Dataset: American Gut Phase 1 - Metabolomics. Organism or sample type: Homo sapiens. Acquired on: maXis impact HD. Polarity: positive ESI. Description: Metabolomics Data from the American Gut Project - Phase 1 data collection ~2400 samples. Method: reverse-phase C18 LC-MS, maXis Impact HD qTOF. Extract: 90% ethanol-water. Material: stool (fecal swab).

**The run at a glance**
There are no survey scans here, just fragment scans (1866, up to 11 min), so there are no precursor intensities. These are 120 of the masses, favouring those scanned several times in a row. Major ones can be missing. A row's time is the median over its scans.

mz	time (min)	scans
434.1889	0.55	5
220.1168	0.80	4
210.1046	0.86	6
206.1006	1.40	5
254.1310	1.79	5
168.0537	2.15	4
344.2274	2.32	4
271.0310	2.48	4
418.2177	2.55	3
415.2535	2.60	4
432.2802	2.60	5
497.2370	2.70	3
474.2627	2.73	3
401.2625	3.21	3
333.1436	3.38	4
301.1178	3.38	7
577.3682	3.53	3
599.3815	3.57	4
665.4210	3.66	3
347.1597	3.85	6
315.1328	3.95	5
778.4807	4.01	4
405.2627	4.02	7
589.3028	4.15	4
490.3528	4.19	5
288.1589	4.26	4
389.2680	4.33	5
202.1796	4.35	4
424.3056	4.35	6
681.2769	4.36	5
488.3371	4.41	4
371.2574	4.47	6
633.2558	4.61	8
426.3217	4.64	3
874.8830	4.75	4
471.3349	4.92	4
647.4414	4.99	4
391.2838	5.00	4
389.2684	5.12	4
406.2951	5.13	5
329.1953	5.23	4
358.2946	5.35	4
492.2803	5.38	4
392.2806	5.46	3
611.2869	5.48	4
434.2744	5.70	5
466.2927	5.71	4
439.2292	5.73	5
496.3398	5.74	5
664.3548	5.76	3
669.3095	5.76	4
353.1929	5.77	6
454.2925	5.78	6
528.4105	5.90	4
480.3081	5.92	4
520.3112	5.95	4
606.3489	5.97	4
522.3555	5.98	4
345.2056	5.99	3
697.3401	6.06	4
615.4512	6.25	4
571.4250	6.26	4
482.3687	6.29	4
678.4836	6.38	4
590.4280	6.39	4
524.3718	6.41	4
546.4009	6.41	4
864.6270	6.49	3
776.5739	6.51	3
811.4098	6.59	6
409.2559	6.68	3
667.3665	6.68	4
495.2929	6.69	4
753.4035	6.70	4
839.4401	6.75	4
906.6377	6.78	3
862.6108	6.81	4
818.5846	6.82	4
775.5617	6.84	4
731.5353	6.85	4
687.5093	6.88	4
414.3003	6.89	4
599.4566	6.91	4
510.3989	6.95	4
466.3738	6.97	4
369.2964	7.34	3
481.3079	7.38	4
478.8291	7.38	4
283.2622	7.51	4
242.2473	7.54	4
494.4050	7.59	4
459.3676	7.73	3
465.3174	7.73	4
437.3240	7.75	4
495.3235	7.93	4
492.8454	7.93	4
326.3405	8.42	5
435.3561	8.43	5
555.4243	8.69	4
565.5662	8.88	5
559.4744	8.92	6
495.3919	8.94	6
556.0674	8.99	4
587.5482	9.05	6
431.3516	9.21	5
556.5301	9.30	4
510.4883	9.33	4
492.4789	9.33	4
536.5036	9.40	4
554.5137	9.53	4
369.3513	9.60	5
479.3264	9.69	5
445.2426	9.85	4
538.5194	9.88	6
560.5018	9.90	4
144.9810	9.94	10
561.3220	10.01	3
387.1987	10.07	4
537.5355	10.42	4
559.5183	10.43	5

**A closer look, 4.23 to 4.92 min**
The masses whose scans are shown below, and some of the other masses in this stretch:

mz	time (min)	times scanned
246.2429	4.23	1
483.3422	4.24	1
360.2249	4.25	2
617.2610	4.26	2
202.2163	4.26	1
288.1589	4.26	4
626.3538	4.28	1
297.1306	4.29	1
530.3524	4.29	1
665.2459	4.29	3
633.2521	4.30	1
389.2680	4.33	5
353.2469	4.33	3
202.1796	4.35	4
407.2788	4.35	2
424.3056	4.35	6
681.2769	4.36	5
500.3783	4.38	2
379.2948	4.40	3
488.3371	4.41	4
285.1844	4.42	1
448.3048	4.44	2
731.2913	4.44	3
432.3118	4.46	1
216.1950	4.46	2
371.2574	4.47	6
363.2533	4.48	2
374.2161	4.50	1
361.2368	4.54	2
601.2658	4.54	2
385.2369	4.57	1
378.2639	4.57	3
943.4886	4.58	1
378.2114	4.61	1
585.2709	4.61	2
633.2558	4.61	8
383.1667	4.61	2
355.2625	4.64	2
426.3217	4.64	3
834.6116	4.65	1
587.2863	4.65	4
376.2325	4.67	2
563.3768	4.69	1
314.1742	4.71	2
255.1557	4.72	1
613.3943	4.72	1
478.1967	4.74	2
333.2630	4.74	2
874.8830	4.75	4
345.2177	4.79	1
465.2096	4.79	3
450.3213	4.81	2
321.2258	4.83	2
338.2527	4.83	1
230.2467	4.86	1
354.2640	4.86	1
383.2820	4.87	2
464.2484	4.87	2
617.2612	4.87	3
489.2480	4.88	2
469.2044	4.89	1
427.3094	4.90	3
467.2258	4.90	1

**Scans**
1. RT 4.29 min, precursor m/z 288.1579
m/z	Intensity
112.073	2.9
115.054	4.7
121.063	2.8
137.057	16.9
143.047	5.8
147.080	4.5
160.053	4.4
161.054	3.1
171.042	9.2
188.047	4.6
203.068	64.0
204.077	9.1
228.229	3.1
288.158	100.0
The ion is C17H22NO3+. A better scan would help confirm this.

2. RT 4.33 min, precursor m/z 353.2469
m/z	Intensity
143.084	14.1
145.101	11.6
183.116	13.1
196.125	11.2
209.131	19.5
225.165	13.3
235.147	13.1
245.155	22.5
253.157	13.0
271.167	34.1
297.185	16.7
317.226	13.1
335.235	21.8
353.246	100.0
The ion is C24H33O2+. (p = 1.00). Class: Steroids and steroid derivatives. Possibly formed in the source.
Peaks:
m/z 353.246 C24H33O2+ precursor
m/z 335.235 C24H31O+ (loss of H2O)
m/z 317.226 C24H29+ (loss of 2 H2O)
m/z 297.185 C20H25O2+ (loss of C4H8)
m/z 253.157 C18H21O+ (loss of C6H12O)
m/z 235.147 C18H19+ (loss of C6H14O2)
m/z 209.131 C16H17+ (loss of C8H16O2)
m/z 196.125 C15H16+•
m/z 183.116 C14H15+ (loss of C10H18O2)
m/z 145.101 C11H13+

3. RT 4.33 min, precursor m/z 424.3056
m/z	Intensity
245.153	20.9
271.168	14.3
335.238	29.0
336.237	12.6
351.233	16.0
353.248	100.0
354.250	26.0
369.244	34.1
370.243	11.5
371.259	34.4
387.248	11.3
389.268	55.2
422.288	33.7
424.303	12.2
Tentatively 7-Ketodeoxycholic acid, CC(CCC(=O)O)C1CCC2C3C(=O)CC4CC(O)CCC4(C)C3CC(O)C12C (C24H38O5, [M+NH4]+). (p = 0.63).
Chance of each structure for C24H38O5 [M+NH4]+:
7-Ketodeoxycholic acid, CC(CCC(=O)O)C1CCC2C3C(=O)CC4CC(O)CCC4(C)C3CC(O)C12C: 63%
other: 37%
Peaks:
m/z 424.303 C24H42NO5+ precursor
m/z 389.268 C24H37O4+ (loss of H2O + NH3)
m/z 371.259 C24H35O3+ (loss of 2 H2O + NH3)
m/z 353.248 C24H33O2+
m/z 335.238 C24H31O+

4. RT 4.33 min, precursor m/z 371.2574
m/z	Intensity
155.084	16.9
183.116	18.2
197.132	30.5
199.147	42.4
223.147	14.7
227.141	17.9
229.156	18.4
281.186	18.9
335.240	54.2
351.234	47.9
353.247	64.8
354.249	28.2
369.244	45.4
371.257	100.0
The ion is C24H35O3+. A better scan would help confirm this.

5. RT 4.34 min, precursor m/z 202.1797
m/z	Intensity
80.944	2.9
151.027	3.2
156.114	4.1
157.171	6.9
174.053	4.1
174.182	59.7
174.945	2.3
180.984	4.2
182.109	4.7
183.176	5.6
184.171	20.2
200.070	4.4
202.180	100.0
The ion is C11H24NO2+.

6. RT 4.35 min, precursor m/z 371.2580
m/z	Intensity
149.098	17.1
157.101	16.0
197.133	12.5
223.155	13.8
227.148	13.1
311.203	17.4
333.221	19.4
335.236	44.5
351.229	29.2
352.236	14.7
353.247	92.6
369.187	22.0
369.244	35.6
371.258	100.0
The ion is C24H35O3+. Possibly formed in the source.

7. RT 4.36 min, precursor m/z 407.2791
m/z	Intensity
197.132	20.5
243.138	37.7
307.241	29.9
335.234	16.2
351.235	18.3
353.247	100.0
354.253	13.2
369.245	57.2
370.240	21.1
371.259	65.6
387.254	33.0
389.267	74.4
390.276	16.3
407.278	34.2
Comes out with scan 3, and the two masses fit one molecule, C24H38O5, as [M+NH4]+ there and [M+H]+ here. Going by this scan only: Tentatively 3-alpha-7-beta-12-keto, CC(CCC(=O)O)C1CCC2C3C(O)CC4CC(O)CCC4(C)C3CC(=O)C12C (C24H38O5, [M+H]+). (p = 0.55).
Chance of each structure for C24H38O5 [M+H]+:
3-alpha-7-beta-12-keto, CC(CCC(=O)O)C1CCC2C3C(O)CC4CC(O)CCC4(C)C3CC(=O)C12C: 55%
3alpha,12beta-Dihydroxy-11-oxo-5beta-cholan-24-oic Acid, CC(CCC(=O)O)C1CCC2C3CCC4CC(O)CCC4(C)C3C(=O)C(O)C12C: 5%
CC(CCC(=O)O)C1CC(=O)C2C3CCC4CC(O)CCC4(C)C3CC(O)C12C: 4%
other: 36%
Peaks:
m/z 407.278 C24H39O5+ precursor
m/z 390.276 C24H38O4+•
m/z 389.267 C24H37O4+ (loss of H2O)
m/z 371.259 C24H35O3+ (loss of 2 H2O)
m/z 353.247 C24H33O2+ (loss of 3 H2O)
m/z 307.241 C23H31+
m/z 197.132 C15H17+

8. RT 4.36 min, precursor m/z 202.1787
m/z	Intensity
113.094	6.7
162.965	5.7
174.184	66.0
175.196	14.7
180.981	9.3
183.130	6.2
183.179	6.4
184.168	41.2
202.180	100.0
Tentative composition C11H24NO2+. A better scan would help confirm this.

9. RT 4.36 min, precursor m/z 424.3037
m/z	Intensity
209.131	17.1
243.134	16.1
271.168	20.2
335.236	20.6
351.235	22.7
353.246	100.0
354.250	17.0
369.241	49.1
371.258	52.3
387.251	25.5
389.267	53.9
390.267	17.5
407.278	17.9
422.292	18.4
[M+NH4]+ of C24H38O5; a weak lead is 7-Ketodeoxycholic acid, CC(CCC(=O)O)C1CCC2C3C(=O)CC4CC(O)CCC4(C)C3CC(O)C12C or something close to it.

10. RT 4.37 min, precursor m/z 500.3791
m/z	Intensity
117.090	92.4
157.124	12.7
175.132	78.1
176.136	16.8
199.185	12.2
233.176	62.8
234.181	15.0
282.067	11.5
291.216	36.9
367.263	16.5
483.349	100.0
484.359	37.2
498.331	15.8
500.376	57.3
Tentative composition C24H54NO9+. A better scan would help confirm this.

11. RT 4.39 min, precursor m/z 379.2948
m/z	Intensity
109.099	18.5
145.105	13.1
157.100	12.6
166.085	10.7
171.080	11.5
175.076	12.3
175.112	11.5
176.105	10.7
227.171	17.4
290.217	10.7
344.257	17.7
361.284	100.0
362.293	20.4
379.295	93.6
Tentative composition C22H39N2O3+. (p = 0.62).
Peaks:
m/z 379.295 C22H39N2O3+ precursor
m/z 362.293 C22H38N2O2+•
m/z 361.284 C22H37N2O2+ (loss of H2O)
m/z 344.257 C22H34NO2+ (loss of H2O + NH3)
m/z 175.112 C12H15O+
m/z 171.080 C12H11O+
m/z 166.085 C9H12NO2+
m/z 157.100 C12H13+

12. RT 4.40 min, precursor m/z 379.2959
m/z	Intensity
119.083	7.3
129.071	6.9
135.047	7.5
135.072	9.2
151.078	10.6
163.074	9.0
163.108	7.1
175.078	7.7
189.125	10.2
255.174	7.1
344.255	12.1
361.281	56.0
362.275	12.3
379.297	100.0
Tentative composition C22H39N2O3+.

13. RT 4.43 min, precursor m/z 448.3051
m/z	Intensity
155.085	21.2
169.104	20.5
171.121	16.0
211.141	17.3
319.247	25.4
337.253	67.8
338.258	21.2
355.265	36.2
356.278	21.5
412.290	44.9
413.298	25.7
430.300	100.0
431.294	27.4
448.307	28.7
The ion is C26H42NO5+.

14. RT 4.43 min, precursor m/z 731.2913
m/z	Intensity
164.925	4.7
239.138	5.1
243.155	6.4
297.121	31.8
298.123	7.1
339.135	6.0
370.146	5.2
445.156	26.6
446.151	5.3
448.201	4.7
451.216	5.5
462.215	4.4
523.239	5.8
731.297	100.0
No confident formula. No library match.

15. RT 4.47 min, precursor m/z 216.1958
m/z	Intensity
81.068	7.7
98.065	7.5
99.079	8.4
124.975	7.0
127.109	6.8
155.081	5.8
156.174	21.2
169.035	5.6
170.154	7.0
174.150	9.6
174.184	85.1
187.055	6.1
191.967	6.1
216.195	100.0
Tentative composition C12H26NO2+. (p = 0.84).
Chance of each structure for C12H25NO2 [M+H]+:
4-(hexylamino)butyl acetate, CCCCCCNCCCCOC(C)=O: 13%
8-(dimethylamino)octyl acetate, CC(=O)OCCCCCCCCN(C)C: 9%
CC(=O)NCCCCCCCCCCO (in silico): 3%
other: 75%
Peaks:
m/z 216.195 C12H26NO2+ precursor
m/z 174.184 C10H24NO+ (loss of C2H2O)
m/z 170.154 C10H20NO+ (loss of C2H6O)
m/z 156.174 C10H22N+ (loss of C2H4O2)
m/z 99.079 C6H11O+ (loss of C6H15NO)

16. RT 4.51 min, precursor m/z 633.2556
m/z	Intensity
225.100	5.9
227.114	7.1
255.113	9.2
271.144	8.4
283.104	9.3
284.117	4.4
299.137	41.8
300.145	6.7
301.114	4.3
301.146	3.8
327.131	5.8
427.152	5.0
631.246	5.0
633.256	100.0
Tentative composition C33H37N4O9+. This spectrum alone may not be enough to confirm it. (p = 0.53).
Peaks:
m/z 633.256 C33H37N4O9+ precursor
m/z 427.152 C27H23O5+
m/z 301.114 C11H17N4O6+
m/z 300.145 C14H22NO6+
m/z 299.137 C14H21NO6+•
m/z 284.117 C19H14N3+
m/z 283.104 C11H15N4O5+
m/z 271.144 C16H19N2O2+
m/z 255.113 C15H15N2O2+
m/z 227.114 C9H15N4O3+
m/z 225.100 C11H15NO4+•

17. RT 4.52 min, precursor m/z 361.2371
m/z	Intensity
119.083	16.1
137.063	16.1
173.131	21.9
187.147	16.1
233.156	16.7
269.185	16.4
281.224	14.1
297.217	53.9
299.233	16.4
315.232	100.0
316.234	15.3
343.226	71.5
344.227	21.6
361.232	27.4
The ion is C22H33O4+. Some main peaks are unassigned, so the spectrum may be mixed.

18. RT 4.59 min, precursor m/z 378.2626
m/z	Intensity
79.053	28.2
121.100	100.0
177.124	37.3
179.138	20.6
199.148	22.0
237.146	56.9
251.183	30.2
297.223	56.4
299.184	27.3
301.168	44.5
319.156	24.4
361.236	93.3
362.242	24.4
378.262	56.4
Tentative composition C22H36NO4+. Some main peaks are unassigned, so the spectrum may be mixed.

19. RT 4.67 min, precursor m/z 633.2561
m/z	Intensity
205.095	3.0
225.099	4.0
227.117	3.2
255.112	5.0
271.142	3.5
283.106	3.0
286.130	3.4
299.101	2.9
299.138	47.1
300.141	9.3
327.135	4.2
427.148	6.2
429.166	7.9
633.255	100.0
Tentative composition C33H37N4O9+. (p = 0.66).
Peaks:
m/z 633.255 C33H37N4O9+ precursor
m/z 429.166 C22H25N2O7+
m/z 427.148 C22H23N2O7+
m/z 299.138 C17H19N2O3+
m/z 299.101 C16H15N2O4+
m/z 283.106 C16H15N2O3+
m/z 271.142 C16H19N2O2+
m/z 255.112 C15H15N2O2+
m/z 227.117 C14H15N2O+

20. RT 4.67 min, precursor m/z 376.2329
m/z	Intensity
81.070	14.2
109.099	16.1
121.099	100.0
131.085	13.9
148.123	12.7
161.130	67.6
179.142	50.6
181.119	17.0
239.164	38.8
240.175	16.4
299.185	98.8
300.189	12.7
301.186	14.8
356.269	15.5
Likely formula C18H30O7 ([M+NH4]+, ion C18H34NO7+).

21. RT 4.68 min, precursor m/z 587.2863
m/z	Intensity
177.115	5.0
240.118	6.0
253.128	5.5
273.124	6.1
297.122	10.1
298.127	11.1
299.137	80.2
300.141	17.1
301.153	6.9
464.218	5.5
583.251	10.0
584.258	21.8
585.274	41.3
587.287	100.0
Tentative composition C33H39N4O6+. (p = 0.82). Class: Tetrapyrroles and derivatives.
Chance of each structure for C33H38N4O6 [M+H]+:
CC=C1C(=Cc2[nH]c(C=c3[nH]c(=CC4=NC(=O)C(CC)=C4C)c(C)c3CCC(=O)O)c(CCC(=O)O)c2C)N=C(O)C1C: 15%
C=CC1=C(C)C(=Cc2[nH]c(Cc3[nH]c(C=C4NC(=O)C(C=C)=C4C)c(C)c3CCC(O)O)c(CCC(=O)O)c2C)NC1=O: 4%
other: 81%
Peaks:
m/z 587.287 C33H39N4O6+ precursor
m/z 464.218 C26H30N3O5+ (loss of C7H9NO)
m/z 301.153 C17H21N2O3+
m/z 299.137 C17H19N2O3+
m/z 297.122 C17H17N2O3+
m/z 273.124 C15H17N2O3+
m/z 253.128 C11H17N4O3+
m/z 240.118 C7H18N3O6+

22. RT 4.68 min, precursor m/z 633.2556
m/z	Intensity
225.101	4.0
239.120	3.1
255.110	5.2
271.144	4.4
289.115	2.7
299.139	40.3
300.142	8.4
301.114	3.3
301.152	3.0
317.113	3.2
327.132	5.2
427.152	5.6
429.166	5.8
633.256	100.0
Tentative composition C33H37N4O9+. (p = 0.66).
Peaks:
m/z 633.256 C33H37N4O9+ precursor
m/z 429.166 C22H25N2O7+
m/z 427.152 C27H23O5+
m/z 327.132 C18H19N2O4+
m/z 317.113 C16H17N2O5+
m/z 301.114 C11H17N4O6+
m/z 299.139 C17H19N2O3+
m/z 289.115 C10H17N4O6+
m/z 271.144 C16H19N2O2+
m/z 255.110 C12H17NO5+•
m/z 225.101 C14H13N2O+

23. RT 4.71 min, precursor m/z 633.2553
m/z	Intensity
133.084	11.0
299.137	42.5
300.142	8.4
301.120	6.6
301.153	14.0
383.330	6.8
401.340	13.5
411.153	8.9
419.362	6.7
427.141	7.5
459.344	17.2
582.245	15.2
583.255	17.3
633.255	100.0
Tentative composition C33H37N4O9+. This spectrum alone may not be enough to confirm it. (p = 0.59).
Peaks:
m/z 633.255 C33H37N4O9+ precursor
m/z 427.141 C24H19N4O4+
m/z 301.153 C17H21N2O3+
m/z 299.137 C17H19N2O3+

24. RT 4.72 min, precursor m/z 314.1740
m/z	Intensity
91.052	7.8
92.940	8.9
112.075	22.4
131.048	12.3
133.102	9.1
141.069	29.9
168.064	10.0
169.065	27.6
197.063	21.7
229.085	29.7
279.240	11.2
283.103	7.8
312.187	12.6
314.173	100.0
Tentative composition C19H24NO3+.

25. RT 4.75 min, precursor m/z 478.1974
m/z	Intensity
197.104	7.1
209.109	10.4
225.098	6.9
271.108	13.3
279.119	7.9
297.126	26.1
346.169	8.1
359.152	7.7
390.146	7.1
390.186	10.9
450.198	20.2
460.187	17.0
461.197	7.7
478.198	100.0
Tentative composition C26H28N3O6+.

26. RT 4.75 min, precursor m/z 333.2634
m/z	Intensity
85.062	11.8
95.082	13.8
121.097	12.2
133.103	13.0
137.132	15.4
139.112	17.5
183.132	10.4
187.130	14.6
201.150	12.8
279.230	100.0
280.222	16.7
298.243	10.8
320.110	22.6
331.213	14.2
Tentative composition C18H37O5+.

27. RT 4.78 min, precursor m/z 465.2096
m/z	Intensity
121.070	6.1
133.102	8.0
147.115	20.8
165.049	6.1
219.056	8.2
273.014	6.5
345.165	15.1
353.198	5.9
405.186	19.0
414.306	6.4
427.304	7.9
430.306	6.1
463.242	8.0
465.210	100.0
Tentative composition C22H34NaO9+. A better scan would help confirm this.

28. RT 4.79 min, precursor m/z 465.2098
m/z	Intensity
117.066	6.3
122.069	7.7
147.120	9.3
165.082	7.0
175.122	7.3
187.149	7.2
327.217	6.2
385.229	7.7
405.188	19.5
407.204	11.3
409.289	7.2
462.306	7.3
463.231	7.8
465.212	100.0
Tentative composition C22H34NaO9+. A better scan would help confirm this.

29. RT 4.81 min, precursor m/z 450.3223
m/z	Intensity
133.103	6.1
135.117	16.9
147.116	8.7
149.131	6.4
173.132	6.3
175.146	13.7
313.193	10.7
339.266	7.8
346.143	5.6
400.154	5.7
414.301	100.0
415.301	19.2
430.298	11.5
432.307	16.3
Likely formula C26H43NO5 ([M+H]+, ion C26H44NO5+). (p = 0.97).
Peaks:
m/z 432.307 C26H42NO4+ (loss of H2O)
m/z 414.301 C26H40NO3+ (loss of 2 H2O)
m/z 339.266 C24H35O+
m/z 173.132 C13H17+
m/z 149.131 C11H17+
m/z 147.116 C11H15+
m/z 135.117 C10H15+

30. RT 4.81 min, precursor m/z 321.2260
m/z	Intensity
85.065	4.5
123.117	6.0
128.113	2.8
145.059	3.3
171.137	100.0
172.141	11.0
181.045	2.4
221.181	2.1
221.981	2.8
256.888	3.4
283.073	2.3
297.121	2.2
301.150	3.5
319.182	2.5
[M+H]+ of C16H32O6, probably 2-[2-[2-(2-hydroxyethoxy)ethoxy]ethoxy]ethyl octanoate, CCCCCCCC(=O)OCCOCCOCCOCCO. A better scan would help confirm this. (p = 0.74).
Chance of each structure for C16H32O6 [M+H]+:
2-[2-[2-(2-hydroxyethoxy)ethoxy]ethoxy]ethyl octanoate, CCCCCCCC(=O)OCCOCCOCCOCCO: 74%
other: 26%
Peaks:
m/z 171.137 C10H19O2+ (loss of C6H14O4)
m/z 123.117 C9H15+
m/z 85.065 C5H9O+

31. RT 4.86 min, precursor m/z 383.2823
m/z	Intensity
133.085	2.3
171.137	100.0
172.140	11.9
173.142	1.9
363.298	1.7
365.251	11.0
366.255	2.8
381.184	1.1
Candidate ion formulas, none certain: C20H39N4OS+, score 0.38; C23H35N4O+, score 0.20. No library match.

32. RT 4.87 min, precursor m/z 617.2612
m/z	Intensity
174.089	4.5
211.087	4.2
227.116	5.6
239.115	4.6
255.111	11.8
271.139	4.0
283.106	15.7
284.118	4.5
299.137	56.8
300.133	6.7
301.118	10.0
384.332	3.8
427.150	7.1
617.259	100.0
Likely formula C33H36N4O8 ([M+H]+, ion C33H37N4O8+). A better scan would help confirm this. (p = 0.84).
Peaks:
m/z 617.259 C33H37N4O8+ precursor
m/z 427.150 C22H23N2O7+ (loss of C11H14N2O)
m/z 301.118 C16H17N2O4+
m/z 300.133 C16H18N3O3+
m/z 299.137 C17H19N2O3+
m/z 284.118 C19H14N3+
m/z 283.106 C16H15N2O3+
m/z 255.111 C15H15N2O2+
m/z 211.087 C13H11N2O+

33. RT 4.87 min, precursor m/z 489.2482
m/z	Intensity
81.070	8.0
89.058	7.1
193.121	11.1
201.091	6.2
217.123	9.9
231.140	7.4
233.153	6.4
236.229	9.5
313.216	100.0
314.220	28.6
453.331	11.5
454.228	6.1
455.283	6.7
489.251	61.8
Mass differences fit C6H8O6 to 313.216. Fragments with one fitting formula: 81.070 C6H9+. No confident formula. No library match.

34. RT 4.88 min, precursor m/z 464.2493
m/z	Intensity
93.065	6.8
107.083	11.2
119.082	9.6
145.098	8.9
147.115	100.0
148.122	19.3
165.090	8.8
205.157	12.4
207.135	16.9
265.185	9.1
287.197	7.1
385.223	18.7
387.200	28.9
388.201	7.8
Tentative composition C21H38NO10+. A better scan would help confirm this. Some main peaks are unassigned, so the spectrum may be mixed.

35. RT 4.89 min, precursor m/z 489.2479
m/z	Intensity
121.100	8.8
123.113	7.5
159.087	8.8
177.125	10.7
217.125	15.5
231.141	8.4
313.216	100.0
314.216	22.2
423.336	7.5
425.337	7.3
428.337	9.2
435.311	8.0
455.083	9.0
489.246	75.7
Tentative composition C27H37O8+. (p = 0.62).
Peaks:
m/z 489.246 C27H37O8+ precursor
m/z 313.216 C21H29O2+ (loss of C6H8O6)
m/z 121.100 C9H13+

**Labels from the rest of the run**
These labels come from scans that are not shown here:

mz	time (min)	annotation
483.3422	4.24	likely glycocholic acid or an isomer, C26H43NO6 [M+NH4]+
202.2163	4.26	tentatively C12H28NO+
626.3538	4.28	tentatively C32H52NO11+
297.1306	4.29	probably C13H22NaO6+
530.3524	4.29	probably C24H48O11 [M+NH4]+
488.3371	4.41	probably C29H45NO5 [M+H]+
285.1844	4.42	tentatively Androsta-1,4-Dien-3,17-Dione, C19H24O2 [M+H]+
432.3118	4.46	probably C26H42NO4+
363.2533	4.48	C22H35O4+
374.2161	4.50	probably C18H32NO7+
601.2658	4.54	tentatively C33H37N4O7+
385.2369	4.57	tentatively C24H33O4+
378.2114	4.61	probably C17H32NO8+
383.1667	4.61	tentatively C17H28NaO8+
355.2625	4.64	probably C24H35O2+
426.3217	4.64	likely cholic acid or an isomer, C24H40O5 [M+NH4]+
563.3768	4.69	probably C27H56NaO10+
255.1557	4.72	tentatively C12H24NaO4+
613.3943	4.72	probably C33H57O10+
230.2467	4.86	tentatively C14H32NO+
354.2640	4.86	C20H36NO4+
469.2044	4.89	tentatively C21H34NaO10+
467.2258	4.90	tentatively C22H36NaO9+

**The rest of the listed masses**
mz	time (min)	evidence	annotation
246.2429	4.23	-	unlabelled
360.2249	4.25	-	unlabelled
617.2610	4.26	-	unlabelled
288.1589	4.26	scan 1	probably C17H22NO3+
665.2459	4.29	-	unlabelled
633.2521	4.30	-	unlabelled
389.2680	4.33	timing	probably [M+H-H2O]+ of the molecule that gives 407.2788 (tentatively 3-alpha-7-beta-12-keto)
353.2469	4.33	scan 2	C24H33O2+
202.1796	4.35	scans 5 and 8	probably C11H24NO2+
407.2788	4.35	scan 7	tentatively 3-alpha-7-beta-12-keto, C24H38O5 [M+H]+
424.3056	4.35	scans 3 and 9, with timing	tentatively 7-Ketodeoxycholic acid, C24H38O5 [M+NH4]+, though it may just be [M+NH4]+ of the molecule that gives 407.2788 (tentatively 3-alpha-7-beta-12-keto)
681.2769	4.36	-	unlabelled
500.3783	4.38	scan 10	tentatively C24H54NO9+
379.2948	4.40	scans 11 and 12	tentatively C22H39N2O3+
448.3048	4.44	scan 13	probably C26H42NO5+
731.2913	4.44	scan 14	unlabelled
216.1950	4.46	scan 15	tentatively C12H26NO2+
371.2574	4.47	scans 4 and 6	probably C24H35O3+
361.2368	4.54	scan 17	probably C22H33O4+ (the spectrum may be mixed)
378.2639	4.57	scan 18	tentatively C22H36NO4+ (the spectrum may be mixed)
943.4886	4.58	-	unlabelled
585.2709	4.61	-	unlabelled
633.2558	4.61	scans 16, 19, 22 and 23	tentatively C33H37N4O9+
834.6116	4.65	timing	probably [2M+NH4]+ of the molecule that gives 426.3217 (likely cholic acid or an isomer)
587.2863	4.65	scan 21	tentatively C33H39N4O6+
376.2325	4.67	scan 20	probably C18H30O7 [M+NH4]+
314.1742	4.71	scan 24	tentatively C19H24NO3+
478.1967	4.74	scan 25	tentatively C26H28N3O6+
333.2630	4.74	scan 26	tentatively C18H37O5+
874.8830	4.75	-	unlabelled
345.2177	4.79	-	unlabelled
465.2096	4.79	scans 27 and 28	tentatively C22H34NaO9+
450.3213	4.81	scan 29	probably C26H43NO5 [M+H]+
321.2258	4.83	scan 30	likely 2-[2-[2-(2-hydroxyethoxy)ethoxy]ethoxy]ethyl octanoate, C16H32O6 [M+H]+, usually a lab contaminant
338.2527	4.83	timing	probably [M+NH4]+ of the molecule that gives 321.2258 (C16H32O6), usually a lab contaminant
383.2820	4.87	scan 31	unlabelled
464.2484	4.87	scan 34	tentatively C21H38NO10+ (the spectrum may be mixed)
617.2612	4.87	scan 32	probably C33H36N4O8 [M+H]+
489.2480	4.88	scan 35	tentatively C27H37O8+
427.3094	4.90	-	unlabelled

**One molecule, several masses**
- At 4.35 min, 2 masses probably come from one molecule, tentatively 3-alpha-7-beta-12-keto (C24H38O5): 407.2788 [M+H]+ and 389.2680 [M+H-H2O]+.
- At 4.64 min, 2 masses probably come from one molecule, likely cholic acid or an isomer (C24H40O5): 426.3217 [M+NH4]+ and 834.6116 [2M+NH4]+.
- At 4.83 min, 2 masses probably come from one molecule, likely 2-[2-[2-(2-hydroxyethoxy)ethoxy]ethoxy]ethyl octanoate (C16H32O6), usually a lab contaminant: 321.2258 [M+H]+ and 338.2527 [M+NH4]+.